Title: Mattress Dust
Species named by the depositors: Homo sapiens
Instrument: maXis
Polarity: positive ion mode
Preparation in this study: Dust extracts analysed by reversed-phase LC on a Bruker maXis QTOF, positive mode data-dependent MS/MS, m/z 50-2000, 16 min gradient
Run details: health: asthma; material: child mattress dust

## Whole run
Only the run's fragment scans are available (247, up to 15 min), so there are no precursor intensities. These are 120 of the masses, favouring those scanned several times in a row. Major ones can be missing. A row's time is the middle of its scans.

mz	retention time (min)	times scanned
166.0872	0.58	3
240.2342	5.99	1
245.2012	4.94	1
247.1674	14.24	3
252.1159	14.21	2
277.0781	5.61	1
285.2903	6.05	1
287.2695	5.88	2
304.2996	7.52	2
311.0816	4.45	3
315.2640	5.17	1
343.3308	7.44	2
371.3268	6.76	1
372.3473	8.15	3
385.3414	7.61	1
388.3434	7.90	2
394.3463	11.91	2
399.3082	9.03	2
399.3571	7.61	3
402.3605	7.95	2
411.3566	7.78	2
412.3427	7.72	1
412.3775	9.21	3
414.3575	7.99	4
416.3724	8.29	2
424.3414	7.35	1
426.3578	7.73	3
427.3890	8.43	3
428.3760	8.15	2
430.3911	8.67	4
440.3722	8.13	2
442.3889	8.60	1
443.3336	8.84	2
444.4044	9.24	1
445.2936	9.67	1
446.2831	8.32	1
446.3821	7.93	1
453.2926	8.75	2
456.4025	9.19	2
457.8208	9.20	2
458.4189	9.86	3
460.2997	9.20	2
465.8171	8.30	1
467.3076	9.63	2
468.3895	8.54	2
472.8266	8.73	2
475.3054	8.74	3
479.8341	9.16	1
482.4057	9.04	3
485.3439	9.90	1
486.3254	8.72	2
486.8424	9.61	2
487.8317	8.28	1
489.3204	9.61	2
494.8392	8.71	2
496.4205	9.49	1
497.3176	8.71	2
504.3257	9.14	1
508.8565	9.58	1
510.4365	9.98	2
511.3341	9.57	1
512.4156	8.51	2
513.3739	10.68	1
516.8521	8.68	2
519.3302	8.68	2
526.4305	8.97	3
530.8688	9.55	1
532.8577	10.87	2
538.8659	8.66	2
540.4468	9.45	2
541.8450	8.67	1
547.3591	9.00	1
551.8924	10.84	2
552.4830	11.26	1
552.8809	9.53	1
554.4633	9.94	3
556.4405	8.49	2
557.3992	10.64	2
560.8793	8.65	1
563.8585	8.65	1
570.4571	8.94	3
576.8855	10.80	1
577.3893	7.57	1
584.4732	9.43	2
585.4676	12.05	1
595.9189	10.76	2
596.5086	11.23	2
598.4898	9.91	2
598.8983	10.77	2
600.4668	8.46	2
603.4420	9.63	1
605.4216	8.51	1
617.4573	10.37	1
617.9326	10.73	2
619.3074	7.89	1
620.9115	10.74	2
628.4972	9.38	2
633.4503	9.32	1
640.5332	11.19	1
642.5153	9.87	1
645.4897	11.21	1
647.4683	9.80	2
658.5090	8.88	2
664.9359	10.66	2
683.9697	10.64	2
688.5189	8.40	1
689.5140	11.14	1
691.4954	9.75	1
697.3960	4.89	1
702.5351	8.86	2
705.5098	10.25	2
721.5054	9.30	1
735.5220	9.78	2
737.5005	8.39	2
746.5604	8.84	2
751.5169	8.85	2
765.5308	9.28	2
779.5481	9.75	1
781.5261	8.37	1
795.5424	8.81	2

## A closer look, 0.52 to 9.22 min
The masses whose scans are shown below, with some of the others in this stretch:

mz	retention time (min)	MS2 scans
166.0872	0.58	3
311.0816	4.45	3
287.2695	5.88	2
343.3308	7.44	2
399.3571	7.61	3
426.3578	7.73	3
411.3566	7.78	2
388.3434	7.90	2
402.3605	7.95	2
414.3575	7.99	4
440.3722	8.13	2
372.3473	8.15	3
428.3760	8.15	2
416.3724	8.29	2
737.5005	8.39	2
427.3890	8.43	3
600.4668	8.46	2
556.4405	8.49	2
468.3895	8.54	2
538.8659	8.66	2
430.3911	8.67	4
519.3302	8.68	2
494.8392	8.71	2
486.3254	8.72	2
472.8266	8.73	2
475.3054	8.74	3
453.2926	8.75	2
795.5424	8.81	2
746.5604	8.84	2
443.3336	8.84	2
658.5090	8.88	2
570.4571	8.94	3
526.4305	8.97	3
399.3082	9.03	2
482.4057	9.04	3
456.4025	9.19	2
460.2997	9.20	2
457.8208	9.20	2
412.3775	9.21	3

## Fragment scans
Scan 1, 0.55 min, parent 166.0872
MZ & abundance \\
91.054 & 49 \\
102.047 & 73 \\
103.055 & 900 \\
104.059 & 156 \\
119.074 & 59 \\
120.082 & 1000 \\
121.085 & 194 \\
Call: Tentatively Phenylalanine, NC(Cc1ccccc1)C(=O)O or a related isomer (C9H11NO2, [M+H]+). Estimated probability 0.53.
Structure candidates for C9H11NO2 [M+H]+, most likely first: Phenylalanine, NC(Cc1ccccc1)C(=O)O, p=0.35; not listed, p=0.65
Assigned peaks: m/z 120.082 C8H10N+ (CH2O2 lost); m/z 103.055 C8H7+ (CH5NO2 lost); m/z 91.054 C7H7+ (C2H5NO2 lost)

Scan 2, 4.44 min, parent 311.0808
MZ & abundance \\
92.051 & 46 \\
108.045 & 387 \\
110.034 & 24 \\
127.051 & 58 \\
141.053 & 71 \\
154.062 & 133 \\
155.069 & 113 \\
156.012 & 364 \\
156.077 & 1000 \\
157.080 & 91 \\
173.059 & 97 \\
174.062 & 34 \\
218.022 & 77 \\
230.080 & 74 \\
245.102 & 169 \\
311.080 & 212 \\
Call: [M+H]+ of C12H14N4O4S, probably Sulfadimethoxine, COc1cc(NS(=O)(=O)c2ccc(N)cc2)nc(OC)n1. Estimated probability 0.78.
Structure candidates for C12H14N4O4S [M+H]+, most likely first: Sulfadimethoxine, COc1cc(NS(=O)(=O)c2ccc(N)cc2)nc(OC)n1, p=0.78; sulphamoprine, COc1cc(OC)nc(NS(=O)(=O)c2ccc(N)cc2)n1, p=0.09; Sulfadoxine, COc1ncnc(NS(=O)(=O)c2ccc(N)cc2)c1OC, p=0.05; not listed, p=0.08
Assigned peaks: m/z 311.080 C12H15N4O4S+ (precursor); m/z 245.102 C12H13N4O2+ (H2O2S lost); m/z 156.077 C6H10N3O2+; m/z 156.012 C6H6NO2S+; m/z 155.069 C8H11O3+; m/z 127.051 C5H7N2O2+; m/z 108.045 C6H6NO+

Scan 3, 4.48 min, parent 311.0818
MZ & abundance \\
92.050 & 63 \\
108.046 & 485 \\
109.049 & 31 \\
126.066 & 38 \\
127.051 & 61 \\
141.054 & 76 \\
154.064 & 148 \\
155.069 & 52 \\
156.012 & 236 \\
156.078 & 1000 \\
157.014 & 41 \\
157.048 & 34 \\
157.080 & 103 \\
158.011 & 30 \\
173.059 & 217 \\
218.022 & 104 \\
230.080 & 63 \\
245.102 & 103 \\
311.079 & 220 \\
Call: [M+H]+ of C12H14N4O4S, probably Sulfadimethoxine, COc1cc(NS(=O)(=O)c2ccc(N)cc2)nc(OC)n1. Estimated probability 0.78.
Structure candidates for C12H14N4O4S [M+H]+, most likely first: Sulfadimethoxine, COc1cc(NS(=O)(=O)c2ccc(N)cc2)nc(OC)n1, p=0.78; sulphamoprine, COc1cc(OC)nc(NS(=O)(=O)c2ccc(N)cc2)n1, p=0.09; Sulfadoxine, COc1ncnc(NS(=O)(=O)c2ccc(N)cc2)c1OC, p=0.05; not listed, p=0.08
Assigned peaks: m/z 311.079 C12H15N4O4S+ (precursor); m/z 245.102 C12H13N4O2+ (H2O2S lost); m/z 156.012 C6H6NO2S+; m/z 141.054 C7H9O3+; m/z 127.051 C5H7N2O2+; m/z 108.046 C6H6NO+; m/z 92.050 C6H6N+

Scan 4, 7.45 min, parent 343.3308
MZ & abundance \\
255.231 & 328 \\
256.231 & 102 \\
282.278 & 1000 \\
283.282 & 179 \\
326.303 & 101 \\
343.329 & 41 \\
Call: C20H43N2O2+; most likely C20H42N2O2 as [M+H]+. No structure assigned. Estimated probability 0.98.
Assigned peaks: m/z 343.329 C20H43N2O2+ (precursor); m/z 326.303 C20H40NO2+ (NH3 lost); m/z 282.278 C18H36NO+ (C2H7NO lost); m/z 255.231 C16H31O2+ (C4H12N2 lost)

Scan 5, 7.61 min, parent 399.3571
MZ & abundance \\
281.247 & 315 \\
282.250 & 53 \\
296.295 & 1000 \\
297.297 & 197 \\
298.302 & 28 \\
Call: Likely pendecamaine, CCCCCCCCCCCCCCCC(=O)NCCC[N+](C)(C)CC(=O)[O-] or a close isomer (C23H46N2O3, [M+H]+). Estimated probability 0.79.
Assigned peaks: m/z 296.295 C19H38NO+; m/z 281.247 C18H33O2+

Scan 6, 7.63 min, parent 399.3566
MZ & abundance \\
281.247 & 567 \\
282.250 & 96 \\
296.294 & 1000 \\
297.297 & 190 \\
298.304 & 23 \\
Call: Likely pendecamaine, CCCCCCCCCCCCCCCC(=O)NCCC[N+](C)(C)CC(=O)[O-] or a close isomer (C23H46N2O3, [M+H]+). Estimated probability 0.77.
Assigned peaks: m/z 296.294 C19H38NO+; m/z 281.247 C18H33O2+

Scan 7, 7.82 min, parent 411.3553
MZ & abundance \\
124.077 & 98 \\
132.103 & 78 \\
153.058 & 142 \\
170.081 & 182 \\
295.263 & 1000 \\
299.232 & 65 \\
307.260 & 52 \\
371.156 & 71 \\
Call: Formula candidates: C24H47N2O3+, score 0.59. The first would be C24H46N2O3 as [M+H]+. If C24H47N2O3+: fragment formulas: 307.260 C20H35O2+, 299.232 C16H31N2O3+, 295.263 C19H35O2+, 170.081 C8H12NO3+, 132.103 C6H14NO2+, 124.077 C7H10NO+.

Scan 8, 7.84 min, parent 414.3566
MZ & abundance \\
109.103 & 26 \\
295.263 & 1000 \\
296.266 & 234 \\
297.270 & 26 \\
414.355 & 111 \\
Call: Tentative composition C24H48NO4+. Estimated probability 0.78.
Structure candidates for C24H48NO4 [M]+, most likely first: 2-(3-acetyloxyheptadecanoyloxy)ethyl-trimethylazanium, CCCCCCCCCCCCCCC(CC(=O)OCC[N+](C)(C)C)OC(C)=O, p=0.12; not listed, p=0.88
Assigned peaks: m/z 414.355 C24H48NO4+ (precursor); m/z 295.263 C19H35O2+

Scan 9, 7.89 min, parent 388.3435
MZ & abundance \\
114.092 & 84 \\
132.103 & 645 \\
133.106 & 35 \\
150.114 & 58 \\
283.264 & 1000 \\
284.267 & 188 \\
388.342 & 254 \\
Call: Likely 2-[bis(2-hydroxyethyl)amino]ethyl hexadecanoate, CCCCCCCCCCCCCCCC(=O)OCCN(CCO)CCO or a close isomer (C22H45NO4, [M+H]+). Estimated probability 0.71.
Assigned peaks: m/z 388.342 C22H46NO4+ (precursor); m/z 283.264 C18H35O2+; m/z 150.114 C6H16NO3+; m/z 132.103 C6H14NO2+; m/z 114.092 C6H12NO+

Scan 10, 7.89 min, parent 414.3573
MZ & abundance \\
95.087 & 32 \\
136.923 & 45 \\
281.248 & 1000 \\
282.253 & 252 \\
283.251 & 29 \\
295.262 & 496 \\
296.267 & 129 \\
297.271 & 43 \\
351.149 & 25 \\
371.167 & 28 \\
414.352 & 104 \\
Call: Tentative composition C24H48NO4+. Estimated probability 0.66.
Structure candidates for C24H48NO4 [M]+, most likely first: 2-(3-acetyloxyheptadecanoyloxy)ethyl-trimethylazanium, CCCCCCCCCCCCCCC(CC(=O)OCC[N+](C)(C)C)OC(C)=O, p=0.13; CCCCCCCCCCCCCC(CC(=O)OCC[N+](C)(C)C)OC(=O)CC, p=0.05; not listed, p=0.82
Assigned peaks: m/z 295.262 C19H35O2+; m/z 281.248 C18H33O2+

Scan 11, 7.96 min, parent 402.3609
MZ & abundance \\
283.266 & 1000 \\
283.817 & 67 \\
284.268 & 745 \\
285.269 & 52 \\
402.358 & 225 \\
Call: Tentatively 2-hexadecanoyloxyethyl-bis(2-hydroxyethyl)-methylazanium, CCCCCCCCCCCCCCCC(=O)OCC[N+](C)(CCO)CCO or a related isomer (C23H48NO4, [M]+). Estimated probability 0.69.
Assigned peaks: m/z 402.358 C23H48NO4+ (precursor); m/z 283.266 C18H35O2+

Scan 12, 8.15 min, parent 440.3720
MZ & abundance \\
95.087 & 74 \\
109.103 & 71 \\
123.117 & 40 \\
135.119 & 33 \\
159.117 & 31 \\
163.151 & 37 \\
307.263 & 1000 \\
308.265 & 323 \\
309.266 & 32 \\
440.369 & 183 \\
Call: Tentative composition C26H50NO4+. Estimated probability 0.57.
Structure candidates for C26H50NO4 [M]+, most likely first: CCCCCC=CCC=CCCCCCCCC(=O)OCC[N+](C)(C)CCOCCO (in silico), p=0.17; not listed, p=0.83
Assigned peaks: m/z 440.369 C26H50NO4+ (precursor); m/z 307.263 C20H35O2+; m/z 95.087 C7H11+

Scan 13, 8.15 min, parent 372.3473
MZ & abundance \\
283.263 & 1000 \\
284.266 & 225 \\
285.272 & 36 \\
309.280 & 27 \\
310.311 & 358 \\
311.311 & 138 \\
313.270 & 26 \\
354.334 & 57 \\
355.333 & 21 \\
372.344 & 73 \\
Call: C22H46NO3+; most likely C22H45NO3 as [M+H]+. No structure assigned. Estimated probability 0.82.
Structure candidates for C22H46NO3 [M]+, most likely first: 2-hexadecanoyloxyethyl-(2-hydroxyethyl)-dimethylazanium, CCCCCCCCCCCCCCCC(=O)OCC[N+](C)(C)CCO, p=0.11; not listed, p=0.89
Assigned peaks: m/z 372.344 C22H46NO3+ (precursor); m/z 354.334 C22H44NO2+ (H2O lost); m/z 310.311 C20H40NO+ (C2H6O2 lost); m/z 283.263 C18H35O2+ (C4H11NO lost)

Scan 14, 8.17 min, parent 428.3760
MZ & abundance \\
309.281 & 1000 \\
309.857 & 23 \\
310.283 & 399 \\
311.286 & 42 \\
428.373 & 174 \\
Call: Tentatively CCCCCCCCC=CCCCCCCCC(=O)OCC[N+](C)(CCO)CCO or a related isomer (C25H50NO4, [M]+). Estimated probability 0.59.
Assigned peaks: m/z 428.373 C25H50NO4+ (precursor); m/z 309.281 C20H37O2+

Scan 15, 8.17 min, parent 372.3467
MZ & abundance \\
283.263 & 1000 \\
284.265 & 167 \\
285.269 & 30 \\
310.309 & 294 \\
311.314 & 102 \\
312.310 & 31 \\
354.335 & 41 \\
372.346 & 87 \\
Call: C22H46NO3+; most likely C22H45NO3 as [M+H]+. No structure assigned. Estimated probability 0.82.
Structure candidates for C22H46NO3 [M]+, most likely first: 2-hexadecanoyloxyethyl-(2-hydroxyethyl)-dimethylazanium, CCCCCCCCCCCCCCCC(=O)OCC[N+](C)(C)CCO, p=0.11; not listed, p=0.89
Assigned peaks: m/z 372.346 C22H46NO3+ (precursor); m/z 354.335 C22H44NO2+ (H2O lost); m/z 310.309 C20H40NO+ (C2H6O2 lost); m/z 283.263 C18H35O2+ (C4H11NO lost)

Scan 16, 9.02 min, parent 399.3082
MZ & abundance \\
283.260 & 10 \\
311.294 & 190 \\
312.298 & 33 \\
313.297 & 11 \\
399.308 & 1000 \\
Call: Tentatively 2-[2-[2-(2-tridecan-7-yloxyethoxy)ethoxy]ethoxy]ethanol, CCCCCCC(CCCCCC)OCCOCCOCCOCCO or a related isomer (C21H44O5, [M+Na]+). Another ion of the same compound would help confirm this. Estimated probability 0.51.
Assigned peaks: m/z 399.308 C21H44NaO5+ (precursor); m/z 311.294 C20H39O2+; m/z 283.260 C18H35O2+

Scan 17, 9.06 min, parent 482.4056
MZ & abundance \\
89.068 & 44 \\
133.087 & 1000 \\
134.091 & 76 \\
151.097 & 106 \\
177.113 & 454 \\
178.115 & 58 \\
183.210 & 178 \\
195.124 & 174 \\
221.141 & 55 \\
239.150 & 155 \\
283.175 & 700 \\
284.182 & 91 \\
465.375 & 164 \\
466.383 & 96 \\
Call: C25H56NO7+; most likely C25H52O7 as [M+NH4]+. No structure assigned. Estimated probability 0.89.
Structure candidates for C25H52O7 [M+NH4]+, most likely first: CCCCCCCCCCCCCOCCOCCOCCOCCOCCOCCO, p=0.24; CCCCCCCCCCCC(C)OCCOCCOCCOCCOCCOCCO (in silico), p=0.08; not listed, p=0.68
Assigned peaks: m/z 465.375 C25H53O7+ (NH3 lost); m/z 283.175 C12H27O7+; m/z 239.150 C10H23O6+; m/z 195.124 C8H19O5+; m/z 183.210 C13H27+; m/z 151.097 C6H15O4+

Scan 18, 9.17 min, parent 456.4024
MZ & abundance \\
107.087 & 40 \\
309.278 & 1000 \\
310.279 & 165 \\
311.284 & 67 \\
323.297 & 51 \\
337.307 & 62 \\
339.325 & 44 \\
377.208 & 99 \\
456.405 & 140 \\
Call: Formula candidates: C27H54NO4+, score 0.53. If C27H54NO4+: assigned ions: 339.325 C22H43O2+, 337.307 C22H41O2+, 323.297 C21H39O2+, 309.278 C20H37O2+, 107.087 C8H11+.

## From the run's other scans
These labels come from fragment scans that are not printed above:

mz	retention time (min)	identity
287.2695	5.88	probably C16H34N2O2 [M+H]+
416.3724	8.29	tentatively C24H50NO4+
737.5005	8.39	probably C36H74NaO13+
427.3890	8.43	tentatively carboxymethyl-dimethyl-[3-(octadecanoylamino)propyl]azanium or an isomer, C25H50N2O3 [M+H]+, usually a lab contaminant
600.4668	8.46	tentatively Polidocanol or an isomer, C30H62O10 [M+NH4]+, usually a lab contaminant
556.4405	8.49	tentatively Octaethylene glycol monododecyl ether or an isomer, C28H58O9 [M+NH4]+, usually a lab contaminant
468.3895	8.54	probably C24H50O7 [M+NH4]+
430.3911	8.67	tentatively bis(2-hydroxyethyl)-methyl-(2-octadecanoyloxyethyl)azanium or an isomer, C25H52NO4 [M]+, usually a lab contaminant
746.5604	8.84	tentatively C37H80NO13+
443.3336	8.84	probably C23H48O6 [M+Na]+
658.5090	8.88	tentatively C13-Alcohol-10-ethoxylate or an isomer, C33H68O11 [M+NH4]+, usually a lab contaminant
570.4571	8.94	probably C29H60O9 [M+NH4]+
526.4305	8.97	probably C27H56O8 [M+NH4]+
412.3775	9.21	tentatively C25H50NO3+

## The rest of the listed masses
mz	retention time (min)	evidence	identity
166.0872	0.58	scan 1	tentatively Phenylalanine or an isomer, C9H11NO2 [M+H]+
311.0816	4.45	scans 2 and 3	likely Sulfadimethoxine, C12H14N4O4S [M+H]+, often an added standard
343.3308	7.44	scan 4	probably C20H42N2O2 [M+H]+
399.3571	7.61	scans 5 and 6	likely pendecamaine or an isomer, C23H46N2O3 [M+H]+, usually a lab contaminant
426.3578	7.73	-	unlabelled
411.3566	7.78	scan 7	unlabelled
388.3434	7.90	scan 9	likely 2-[bis(2-hydroxyethyl)amino]ethyl hexadecanoate or an isomer, C22H45NO4 [M+H]+, usually a lab contaminant
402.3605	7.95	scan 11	tentatively 2-hexadecanoyloxyethyl-bis(2-hydroxyethyl)-methylazanium or an isomer, C23H48NO4 [M]+, usually a lab contaminant
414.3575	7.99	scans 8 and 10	tentatively C24H48NO4+
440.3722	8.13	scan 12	tentatively C26H50NO4+
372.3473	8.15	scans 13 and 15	probably C22H45NO3 [M+H]+
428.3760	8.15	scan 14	tentatively CCCCCCCCC=CCCCCCCCC(=O)OCC[N+](C)(CCO)CCO or an isomer, C25H50NO4 [M]+, usually a lab contaminant
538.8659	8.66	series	likely a PEG-type polymer or detergent, in a series 44.026 Da apart in neutral mass
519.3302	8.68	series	likely a PEG-type polymer or detergent, in a series 44.026 Da apart in neutral mass
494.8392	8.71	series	likely a PEG-type polymer or detergent, in a series 44.026 Da apart in neutral mass
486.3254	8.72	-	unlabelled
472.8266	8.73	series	likely a PEG-type polymer or detergent, in a series 44.026 Da apart in neutral mass
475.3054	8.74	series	likely a PEG-type polymer or detergent, in a series 44.026 Da apart in neutral mass
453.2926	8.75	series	likely a PEG-type polymer or detergent, in a series 44.026 Da apart in neutral mass
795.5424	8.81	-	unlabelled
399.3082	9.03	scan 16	tentatively 2-[2-[2-(2-tridecan-7-yloxyethoxy)ethoxy]ethoxy]ethanol or an isomer, C21H44O5 [M+Na]+, usually a lab contaminant
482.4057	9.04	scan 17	probably C25H52O7 [M+NH4]+
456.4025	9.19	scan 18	unlabelled
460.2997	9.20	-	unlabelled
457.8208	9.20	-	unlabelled